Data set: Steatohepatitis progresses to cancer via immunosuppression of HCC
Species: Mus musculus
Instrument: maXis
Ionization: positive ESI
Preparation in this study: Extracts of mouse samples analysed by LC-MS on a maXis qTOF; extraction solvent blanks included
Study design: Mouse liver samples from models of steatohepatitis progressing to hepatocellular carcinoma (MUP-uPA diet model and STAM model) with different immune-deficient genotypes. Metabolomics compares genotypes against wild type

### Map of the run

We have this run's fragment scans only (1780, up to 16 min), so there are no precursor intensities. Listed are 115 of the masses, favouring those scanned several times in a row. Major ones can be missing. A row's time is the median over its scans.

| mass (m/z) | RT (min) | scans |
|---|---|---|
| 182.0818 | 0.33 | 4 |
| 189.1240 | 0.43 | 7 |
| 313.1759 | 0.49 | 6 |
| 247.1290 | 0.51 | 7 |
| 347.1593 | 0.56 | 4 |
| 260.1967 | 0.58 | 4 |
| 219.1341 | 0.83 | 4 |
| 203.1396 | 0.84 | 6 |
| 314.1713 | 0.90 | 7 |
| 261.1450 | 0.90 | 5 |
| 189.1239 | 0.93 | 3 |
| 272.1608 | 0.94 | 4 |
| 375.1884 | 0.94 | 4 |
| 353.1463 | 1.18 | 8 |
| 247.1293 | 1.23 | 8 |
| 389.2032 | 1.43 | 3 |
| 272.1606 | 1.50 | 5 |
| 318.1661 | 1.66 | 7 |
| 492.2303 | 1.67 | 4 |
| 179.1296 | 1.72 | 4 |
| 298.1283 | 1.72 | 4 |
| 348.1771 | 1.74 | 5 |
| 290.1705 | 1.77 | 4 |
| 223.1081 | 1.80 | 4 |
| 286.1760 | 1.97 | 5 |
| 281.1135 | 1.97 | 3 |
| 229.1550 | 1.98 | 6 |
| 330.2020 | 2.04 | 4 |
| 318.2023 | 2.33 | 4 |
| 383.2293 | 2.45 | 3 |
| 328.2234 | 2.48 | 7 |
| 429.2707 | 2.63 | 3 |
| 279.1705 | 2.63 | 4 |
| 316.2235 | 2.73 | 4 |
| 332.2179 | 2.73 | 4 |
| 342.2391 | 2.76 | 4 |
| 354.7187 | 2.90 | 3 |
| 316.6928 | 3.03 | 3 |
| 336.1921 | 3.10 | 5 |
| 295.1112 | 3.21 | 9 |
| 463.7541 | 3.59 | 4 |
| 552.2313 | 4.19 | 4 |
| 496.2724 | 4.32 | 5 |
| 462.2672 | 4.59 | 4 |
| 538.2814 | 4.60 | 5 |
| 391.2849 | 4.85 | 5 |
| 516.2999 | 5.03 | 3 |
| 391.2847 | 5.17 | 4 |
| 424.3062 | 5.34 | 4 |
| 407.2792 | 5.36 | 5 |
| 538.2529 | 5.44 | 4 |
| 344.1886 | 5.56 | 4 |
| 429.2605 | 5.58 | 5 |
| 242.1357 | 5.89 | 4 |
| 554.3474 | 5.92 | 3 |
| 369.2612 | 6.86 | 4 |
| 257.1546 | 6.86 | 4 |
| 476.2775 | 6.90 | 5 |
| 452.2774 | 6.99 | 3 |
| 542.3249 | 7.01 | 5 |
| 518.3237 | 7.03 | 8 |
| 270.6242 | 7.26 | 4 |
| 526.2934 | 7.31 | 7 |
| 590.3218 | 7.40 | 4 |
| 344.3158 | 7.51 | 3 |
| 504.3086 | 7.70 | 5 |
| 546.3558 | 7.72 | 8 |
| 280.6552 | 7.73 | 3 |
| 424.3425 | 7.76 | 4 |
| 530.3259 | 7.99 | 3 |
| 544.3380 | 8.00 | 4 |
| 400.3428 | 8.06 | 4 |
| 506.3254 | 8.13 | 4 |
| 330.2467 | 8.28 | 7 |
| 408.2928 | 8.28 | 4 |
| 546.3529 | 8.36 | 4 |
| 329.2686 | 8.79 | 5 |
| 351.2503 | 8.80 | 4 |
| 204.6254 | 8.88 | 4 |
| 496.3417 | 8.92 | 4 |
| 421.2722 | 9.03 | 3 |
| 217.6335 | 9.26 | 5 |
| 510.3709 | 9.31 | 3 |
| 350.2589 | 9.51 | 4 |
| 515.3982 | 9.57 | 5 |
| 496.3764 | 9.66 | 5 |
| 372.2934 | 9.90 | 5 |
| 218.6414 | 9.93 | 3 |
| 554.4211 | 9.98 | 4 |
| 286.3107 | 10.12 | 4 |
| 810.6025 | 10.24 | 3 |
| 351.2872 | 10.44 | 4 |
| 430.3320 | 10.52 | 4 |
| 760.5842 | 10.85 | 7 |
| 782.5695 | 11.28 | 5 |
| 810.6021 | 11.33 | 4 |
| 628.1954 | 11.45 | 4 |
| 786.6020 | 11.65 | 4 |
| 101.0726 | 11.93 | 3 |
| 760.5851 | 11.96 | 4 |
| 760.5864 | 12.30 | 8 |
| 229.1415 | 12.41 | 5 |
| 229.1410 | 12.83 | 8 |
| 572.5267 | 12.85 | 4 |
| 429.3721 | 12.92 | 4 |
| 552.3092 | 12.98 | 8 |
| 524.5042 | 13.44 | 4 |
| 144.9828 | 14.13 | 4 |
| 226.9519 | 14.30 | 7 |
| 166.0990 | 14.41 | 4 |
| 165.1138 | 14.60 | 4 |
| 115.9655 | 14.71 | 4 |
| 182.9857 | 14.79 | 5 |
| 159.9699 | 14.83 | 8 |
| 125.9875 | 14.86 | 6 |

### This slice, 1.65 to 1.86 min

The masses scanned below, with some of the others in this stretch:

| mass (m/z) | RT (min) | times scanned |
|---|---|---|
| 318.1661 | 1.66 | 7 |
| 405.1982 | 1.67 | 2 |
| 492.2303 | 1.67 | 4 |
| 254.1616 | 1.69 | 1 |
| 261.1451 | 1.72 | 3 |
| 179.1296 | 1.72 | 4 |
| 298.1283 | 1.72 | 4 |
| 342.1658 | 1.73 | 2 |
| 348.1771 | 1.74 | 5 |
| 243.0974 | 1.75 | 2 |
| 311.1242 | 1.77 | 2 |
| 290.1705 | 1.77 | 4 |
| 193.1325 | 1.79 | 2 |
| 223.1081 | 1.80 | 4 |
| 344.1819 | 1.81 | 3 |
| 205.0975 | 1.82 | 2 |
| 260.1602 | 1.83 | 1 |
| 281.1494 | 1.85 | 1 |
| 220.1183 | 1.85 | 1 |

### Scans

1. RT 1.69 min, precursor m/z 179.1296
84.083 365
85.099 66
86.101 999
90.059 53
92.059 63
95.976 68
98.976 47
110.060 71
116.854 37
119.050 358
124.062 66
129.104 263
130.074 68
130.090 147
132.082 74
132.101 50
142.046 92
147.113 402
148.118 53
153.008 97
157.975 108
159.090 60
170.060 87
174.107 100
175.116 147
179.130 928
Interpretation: By mass alone: 132.082 C9H10N+.

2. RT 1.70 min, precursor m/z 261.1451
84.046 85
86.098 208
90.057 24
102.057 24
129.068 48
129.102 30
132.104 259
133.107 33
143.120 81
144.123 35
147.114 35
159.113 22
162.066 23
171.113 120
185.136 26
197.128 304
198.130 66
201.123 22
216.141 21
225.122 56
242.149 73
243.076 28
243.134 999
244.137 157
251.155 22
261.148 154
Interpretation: Ion C11H21N2O5+, likely [M+H]+ of C11H20N2O5; structure open. This scan alone may not settle the call. (p = 0.93).
Peaks: 261.148 C11H21N2O5+ precursor; 243.134 C11H19N2O4+ (H2O lost); 197.128 C10H17N2O2+ (CH2O2 + H2O lost); 171.113 C8H15N2O2+ (C3H6O3 lost)
Structure candidates for C11H20N2O5 [M+H]+, most likely first: gamma-Glutamylleucine, CC(C)CC(NC(=O)CCC(N)C(=O)O)C(=O)O, p=24%; Glu-Leu, CC(C)CC(NC(=O)C(N)CCC(=O)O)C(=O)O, p=13%; glutamylisoleucine, CCC(C)C(NC(=O)C(N)CCC(=O)O)C(=O)O, p=3%; 2-[[(4S)-4-amino-4-carboxybutanoyl]amino]hexanoic acid, CCCCC(NC(=O)CCC(N)C(=O)O)C(=O)O, p=3%; something else, p=57%

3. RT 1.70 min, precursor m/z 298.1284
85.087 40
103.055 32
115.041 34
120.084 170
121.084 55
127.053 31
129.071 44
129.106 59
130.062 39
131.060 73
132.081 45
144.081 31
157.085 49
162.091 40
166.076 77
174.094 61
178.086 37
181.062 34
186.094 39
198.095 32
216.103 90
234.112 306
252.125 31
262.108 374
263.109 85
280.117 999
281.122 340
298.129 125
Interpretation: Ion formula C14H20NO6+; adduct and structure open. This scan alone may not settle the call.

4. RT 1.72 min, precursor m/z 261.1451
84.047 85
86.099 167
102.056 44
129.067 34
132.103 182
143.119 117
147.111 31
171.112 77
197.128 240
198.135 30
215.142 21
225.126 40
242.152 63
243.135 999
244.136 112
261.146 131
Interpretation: Ion C11H21N2O5+, likely [M+H]+ of C11H20N2O5; structure open. This scan alone may not settle the call. (p = 0.93).
Peaks: 261.146 C11H21N2O5+ precursor; 243.135 C11H19N2O4+ (H2O lost); 197.128 C10H17N2O2+ (CH2O2 + H2O lost); 143.119 C7H15N2O+; 132.103 C6H14NO2+; 102.056 C4H8NO2+
Structure candidates for C11H20N2O5 [M+H]+, most likely first: gamma-Glutamylleucine, CC(C)CC(NC(=O)CCC(N)C(=O)O)C(=O)O, p=24%; Glu-Leu, CC(C)CC(NC(=O)C(N)CCC(=O)O)C(=O)O, p=13%; glutamylisoleucine, CCC(C)C(NC(=O)C(N)CCC(=O)O)C(=O)O, p=3%; 2-[[(4S)-4-amino-4-carboxybutanoyl]amino]hexanoic acid, CCCCC(NC(=O)CCC(N)C(=O)O)C(=O)O, p=3%; something else, p=57%

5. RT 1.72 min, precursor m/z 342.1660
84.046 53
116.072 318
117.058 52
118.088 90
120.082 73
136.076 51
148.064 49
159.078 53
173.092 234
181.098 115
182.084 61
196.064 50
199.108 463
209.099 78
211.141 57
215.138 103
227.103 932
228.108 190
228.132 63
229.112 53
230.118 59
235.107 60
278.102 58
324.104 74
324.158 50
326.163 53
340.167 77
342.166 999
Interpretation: Ion C15H24N3O6+, likely [M+H]+ of C15H23N3O6; structure open. (p = 0.75). Class: Carboxylic acids and derivatives.
Peaks: 342.166 C15H24N3O6+ precursor; 324.158 C15H22N3O5+ (H2O lost); 278.102 C14H16NO5+; 230.118 C14H16NO2+; 227.103 C10H15N2O4+; 199.108 C9H15N2O3+; 181.098 C9H13N2O2+; 173.092 C7H13N2O3+; 136.076 C8H10NO+; 120.082 C8H10N+; 116.072 C5H10NO2+
Structure candidates for C15H23N3O6 [M+H]+, most likely first: Pro-Glu-Pro, O=C(O)CCC(NC(=O)C1CCCN1)C(=O)N1CCCC1C(=O)O, p=21%; CC(O)C(NC(=O)C1CCCN1C=O)C(=O)N1CCCC1C(=O)O (in silico), p=3%; something else, p=76%

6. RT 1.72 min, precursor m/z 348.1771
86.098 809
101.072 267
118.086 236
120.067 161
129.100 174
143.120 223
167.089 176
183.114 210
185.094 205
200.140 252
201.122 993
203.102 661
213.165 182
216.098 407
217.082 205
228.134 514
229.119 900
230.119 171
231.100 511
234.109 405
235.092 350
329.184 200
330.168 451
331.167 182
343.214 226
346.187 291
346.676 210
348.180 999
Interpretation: Mass differences fit H2O to 330.168. By mass alone: 118.086 C5H12NO2+.

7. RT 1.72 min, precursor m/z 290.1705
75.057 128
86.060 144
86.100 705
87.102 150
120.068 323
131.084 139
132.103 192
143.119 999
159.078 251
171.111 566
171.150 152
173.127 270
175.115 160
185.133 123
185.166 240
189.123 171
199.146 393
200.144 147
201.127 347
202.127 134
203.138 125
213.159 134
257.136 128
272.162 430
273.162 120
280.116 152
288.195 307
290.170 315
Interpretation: Ion formula C12H24N3O5+; adduct and structure open. This scan alone may not settle the call.

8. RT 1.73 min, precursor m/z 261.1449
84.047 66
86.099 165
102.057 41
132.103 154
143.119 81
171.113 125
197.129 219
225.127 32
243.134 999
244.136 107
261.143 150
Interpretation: [M+H]+ of C11H20N2O5; a weak lead is Glu-Leu, CC(C)CC(NC(=O)C(N)CCC(=O)O)C(=O)O or something close to it. (p = 0.50).
Peaks: 261.143 C11H21N2O5+ precursor; 243.134 C11H19N2O4+ (H2O lost); 197.129 C10H17N2O2+ (CH2O2 + H2O lost); 171.113 C8H15N2O2+ (C3H6O3 lost); 143.119 C7H15N2O+
Structure candidates for C11H20N2O5 [M+H]+, most likely first: Glu-Leu, CC(C)CC(NC(=O)C(N)CCC(=O)O)C(=O)O, p=18%; glutamylisoleucine, CCC(C)C(NC(=O)C(N)CCC(=O)O)C(=O)O, p=14%; gamma-Glutamylleucine, CC(C)CC(NC(=O)CCC(N)C(=O)O)C(=O)O, p=5%; something else, p=63%

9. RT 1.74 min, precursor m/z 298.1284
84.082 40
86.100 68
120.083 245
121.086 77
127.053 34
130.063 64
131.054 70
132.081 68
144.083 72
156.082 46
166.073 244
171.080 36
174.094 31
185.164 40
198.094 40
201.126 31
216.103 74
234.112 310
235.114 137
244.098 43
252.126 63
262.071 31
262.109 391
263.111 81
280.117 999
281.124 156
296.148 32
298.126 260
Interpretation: Ion formula C14H20NO6+; adduct and structure open. This scan alone may not settle the call.

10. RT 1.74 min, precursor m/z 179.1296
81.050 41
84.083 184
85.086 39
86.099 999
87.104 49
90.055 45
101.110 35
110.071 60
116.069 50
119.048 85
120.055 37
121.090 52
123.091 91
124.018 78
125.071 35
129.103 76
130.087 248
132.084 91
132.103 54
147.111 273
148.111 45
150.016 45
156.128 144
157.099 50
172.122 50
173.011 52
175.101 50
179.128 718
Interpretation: By mass alone: 110.071 C5H8N3+.

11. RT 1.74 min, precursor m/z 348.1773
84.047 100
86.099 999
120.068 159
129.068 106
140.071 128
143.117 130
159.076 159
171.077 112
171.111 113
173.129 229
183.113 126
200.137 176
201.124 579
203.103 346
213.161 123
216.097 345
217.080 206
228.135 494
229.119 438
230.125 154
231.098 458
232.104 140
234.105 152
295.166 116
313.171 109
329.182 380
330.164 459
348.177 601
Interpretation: Ion formula C14H26N3O7+; adduct and structure open. This scan alone may not settle the call.

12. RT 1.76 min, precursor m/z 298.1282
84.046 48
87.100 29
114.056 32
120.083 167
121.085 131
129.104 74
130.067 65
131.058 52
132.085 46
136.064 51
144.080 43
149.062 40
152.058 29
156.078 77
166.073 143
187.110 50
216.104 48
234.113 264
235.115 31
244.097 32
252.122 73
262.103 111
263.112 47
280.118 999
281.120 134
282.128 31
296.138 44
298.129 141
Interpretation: Ion formula C14H20NO6+; adduct and structure open. This scan alone may not settle the call. (p = 0.94).
Peaks: 298.129 C14H20NO6+ precursor; 280.118 C14H18NO5+ (H2O lost); 234.113 C13H16NO3+ (CH2O2 + H2O lost); 130.067 C9H8N+

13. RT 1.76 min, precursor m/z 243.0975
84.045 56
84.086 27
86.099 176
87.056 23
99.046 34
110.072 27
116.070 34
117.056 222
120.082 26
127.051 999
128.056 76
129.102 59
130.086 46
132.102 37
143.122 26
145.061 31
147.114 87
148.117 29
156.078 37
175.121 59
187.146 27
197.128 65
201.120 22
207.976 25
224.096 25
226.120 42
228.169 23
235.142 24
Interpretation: Ion C10H15N2O5+, likely [M+H]+ of C10H14N2O5; structure open. This scan alone may not settle the call. (p = 0.75).
Peaks: 130.086 C6H12NO2+; 129.102 C6H13N2O+; 127.051 C5H7N2O2+; 117.056 C5H9O3+; 84.045 C4H6NO+
Structure candidates for C10H14N2O5 [M+H]+, most likely first: Thymidine, Cc1cn(C2CC(O)C(CO)O2)c(=O)[nH]c1=O, p=11%; 5-Methyl-3-deoxyuridine, Cc1cn(C2OC(CO)CC2O)c(=O)[nH]c1=O, p=3%; Cc1cn(C2OCC(O)C2CO)c(=O)nc1O, p=3%; something else, p=83%

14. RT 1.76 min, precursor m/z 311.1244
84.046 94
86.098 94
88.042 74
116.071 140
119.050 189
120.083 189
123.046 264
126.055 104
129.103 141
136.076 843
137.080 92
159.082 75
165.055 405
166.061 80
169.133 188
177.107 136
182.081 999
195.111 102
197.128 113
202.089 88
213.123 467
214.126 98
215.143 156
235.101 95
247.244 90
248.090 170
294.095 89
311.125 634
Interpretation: Best ion formula, uncertain: C14H19N2O6+. This scan alone may not settle the call.

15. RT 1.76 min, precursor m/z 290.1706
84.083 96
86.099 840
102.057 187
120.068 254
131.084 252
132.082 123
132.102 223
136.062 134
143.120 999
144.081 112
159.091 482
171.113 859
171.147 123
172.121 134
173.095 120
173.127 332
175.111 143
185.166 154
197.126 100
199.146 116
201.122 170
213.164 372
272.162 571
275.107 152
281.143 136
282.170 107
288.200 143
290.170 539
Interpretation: By mass alone: 144.081 C10H10N+.

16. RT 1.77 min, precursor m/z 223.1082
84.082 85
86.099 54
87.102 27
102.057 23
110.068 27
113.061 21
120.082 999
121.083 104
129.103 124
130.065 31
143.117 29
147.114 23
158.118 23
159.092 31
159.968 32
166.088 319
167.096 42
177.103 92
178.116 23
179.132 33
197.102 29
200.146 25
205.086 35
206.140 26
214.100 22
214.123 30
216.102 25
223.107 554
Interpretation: Ion formula C11H15N2O3+; adduct and structure open. This scan alone may not settle the call.

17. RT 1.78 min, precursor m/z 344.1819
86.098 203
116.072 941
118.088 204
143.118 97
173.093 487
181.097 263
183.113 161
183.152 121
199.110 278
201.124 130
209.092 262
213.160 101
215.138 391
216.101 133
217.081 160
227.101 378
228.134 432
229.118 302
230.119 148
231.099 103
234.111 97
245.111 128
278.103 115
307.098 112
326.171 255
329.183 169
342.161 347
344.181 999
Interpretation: Ion formula C15H26N3O6+; adduct and structure open. This scan alone may not settle the call.

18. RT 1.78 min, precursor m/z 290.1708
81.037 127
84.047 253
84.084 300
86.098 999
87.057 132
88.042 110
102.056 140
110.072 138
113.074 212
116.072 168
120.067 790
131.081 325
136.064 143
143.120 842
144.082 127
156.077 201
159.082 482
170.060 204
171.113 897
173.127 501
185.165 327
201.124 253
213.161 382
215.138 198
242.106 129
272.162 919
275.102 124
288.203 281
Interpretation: Mass differences fit C2H5NO2 to 215.138. By mass alone: 156.077 C6H10N3O2+, 116.072 C5H10NO2+.

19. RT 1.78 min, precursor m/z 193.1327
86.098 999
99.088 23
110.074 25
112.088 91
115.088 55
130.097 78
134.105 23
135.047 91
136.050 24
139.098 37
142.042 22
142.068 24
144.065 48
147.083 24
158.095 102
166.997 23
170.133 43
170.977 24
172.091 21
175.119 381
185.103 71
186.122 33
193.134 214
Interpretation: Best ion formula, uncertain: C11H17N2O+. This scan alone may not settle the call. Much of the strong signal is not assigned to this ion.

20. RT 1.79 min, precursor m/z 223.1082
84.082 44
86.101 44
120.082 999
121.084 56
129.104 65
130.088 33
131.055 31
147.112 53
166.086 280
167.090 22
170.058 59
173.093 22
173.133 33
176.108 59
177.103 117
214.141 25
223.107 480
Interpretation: Ion formula C11H15N2O3+; adduct and structure open. This scan alone may not settle the call. Much of the strong signal is not assigned to this ion.

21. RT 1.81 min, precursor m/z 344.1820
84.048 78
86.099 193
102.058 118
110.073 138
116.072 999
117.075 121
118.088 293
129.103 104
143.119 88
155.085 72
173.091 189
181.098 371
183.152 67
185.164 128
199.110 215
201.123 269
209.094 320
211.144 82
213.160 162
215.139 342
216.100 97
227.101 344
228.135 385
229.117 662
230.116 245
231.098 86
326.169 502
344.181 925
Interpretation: Ion formula C15H26N3O6+; adduct and structure open. This scan alone may not settle the call.

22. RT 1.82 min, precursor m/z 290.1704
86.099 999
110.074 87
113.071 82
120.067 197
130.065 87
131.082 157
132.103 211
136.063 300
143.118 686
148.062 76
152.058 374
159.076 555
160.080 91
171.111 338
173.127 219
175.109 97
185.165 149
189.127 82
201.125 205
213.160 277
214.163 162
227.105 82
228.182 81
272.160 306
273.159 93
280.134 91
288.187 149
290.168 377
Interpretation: Ion formula C12H24N3O5+; adduct and structure open. This scan alone may not settle the call. (p = 0.95).
Peaks: 272.160 C12H22N3O4+ (H2O lost); 213.160 C11H21N2O2+ (CH3NO3 lost); 185.165 C10H21N2O+; 175.109 C7H15N2O3+; 159.076 C6H11N2O3+; 152.058 C7H8N2O2+•; 143.118 C7H15N2O+; 136.063 C7H8N2O+•; 131.082 C5H11N2O2+; 130.065 C9H8N+; 113.071 C5H9N2O+
Structure candidates for C12H23N3O5 [M+H]+, most likely first: Thr-Gly-Ile, CCC(C)C(NC(=O)CNC(=O)C(N)C(C)O)C(=O)O, p=6%; Ala-Ser-Ile, CCC(C)C(NC(=O)C(CO)NC(=O)C(C)N)C(=O)O, p=5%; Thr-Gly-Leu, CC(C)CC(NC(=O)CNC(=O)C(N)C(C)O)C(=O)O, p=5%; Ser-Ala-Leu, CC(C)CC(NC(=O)C(C)NC(=O)C(N)CO)C(=O)O, p=4%; something else, p=80%

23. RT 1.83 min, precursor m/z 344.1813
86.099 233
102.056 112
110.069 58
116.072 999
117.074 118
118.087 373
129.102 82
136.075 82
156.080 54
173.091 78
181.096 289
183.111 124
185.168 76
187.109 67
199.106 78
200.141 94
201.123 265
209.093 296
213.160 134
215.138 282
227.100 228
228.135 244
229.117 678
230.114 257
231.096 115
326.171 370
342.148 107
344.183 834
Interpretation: Ion formula C15H26N3O6+; adduct and structure open. This scan alone may not settle the call.

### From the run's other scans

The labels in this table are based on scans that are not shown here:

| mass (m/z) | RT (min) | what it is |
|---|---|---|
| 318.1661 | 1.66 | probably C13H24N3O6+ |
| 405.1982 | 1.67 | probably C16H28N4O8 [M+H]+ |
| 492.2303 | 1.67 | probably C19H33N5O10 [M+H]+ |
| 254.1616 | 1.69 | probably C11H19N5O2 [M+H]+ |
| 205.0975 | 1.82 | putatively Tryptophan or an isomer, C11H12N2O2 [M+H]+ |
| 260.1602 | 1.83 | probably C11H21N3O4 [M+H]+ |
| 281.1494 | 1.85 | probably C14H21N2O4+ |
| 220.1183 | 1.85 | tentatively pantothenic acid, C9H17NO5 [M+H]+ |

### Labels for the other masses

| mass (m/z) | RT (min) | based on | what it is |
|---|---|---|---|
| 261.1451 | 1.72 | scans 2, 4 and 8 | tentatively Glu-Leu or an isomer, C11H20N2O5 [M+H]+ |
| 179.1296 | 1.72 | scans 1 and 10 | not assigned |
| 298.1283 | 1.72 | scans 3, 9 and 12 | probably C14H20NO6+ |
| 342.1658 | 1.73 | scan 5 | probably C15H23N3O6 [M+H]+ |
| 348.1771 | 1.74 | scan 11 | probably C14H26N3O7+ |
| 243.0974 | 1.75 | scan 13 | probably C10H14N2O5 [M+H]+ |
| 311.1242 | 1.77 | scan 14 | tentatively C14H19N2O6+ |
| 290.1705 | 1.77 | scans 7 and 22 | probably C12H24N3O5+ |
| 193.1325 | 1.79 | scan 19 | tentatively C11H17N2O+ (the spectrum may be mixed) |
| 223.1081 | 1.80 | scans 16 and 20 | probably C11H15N2O3+ |
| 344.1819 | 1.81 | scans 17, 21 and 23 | probably C15H26N3O6+ |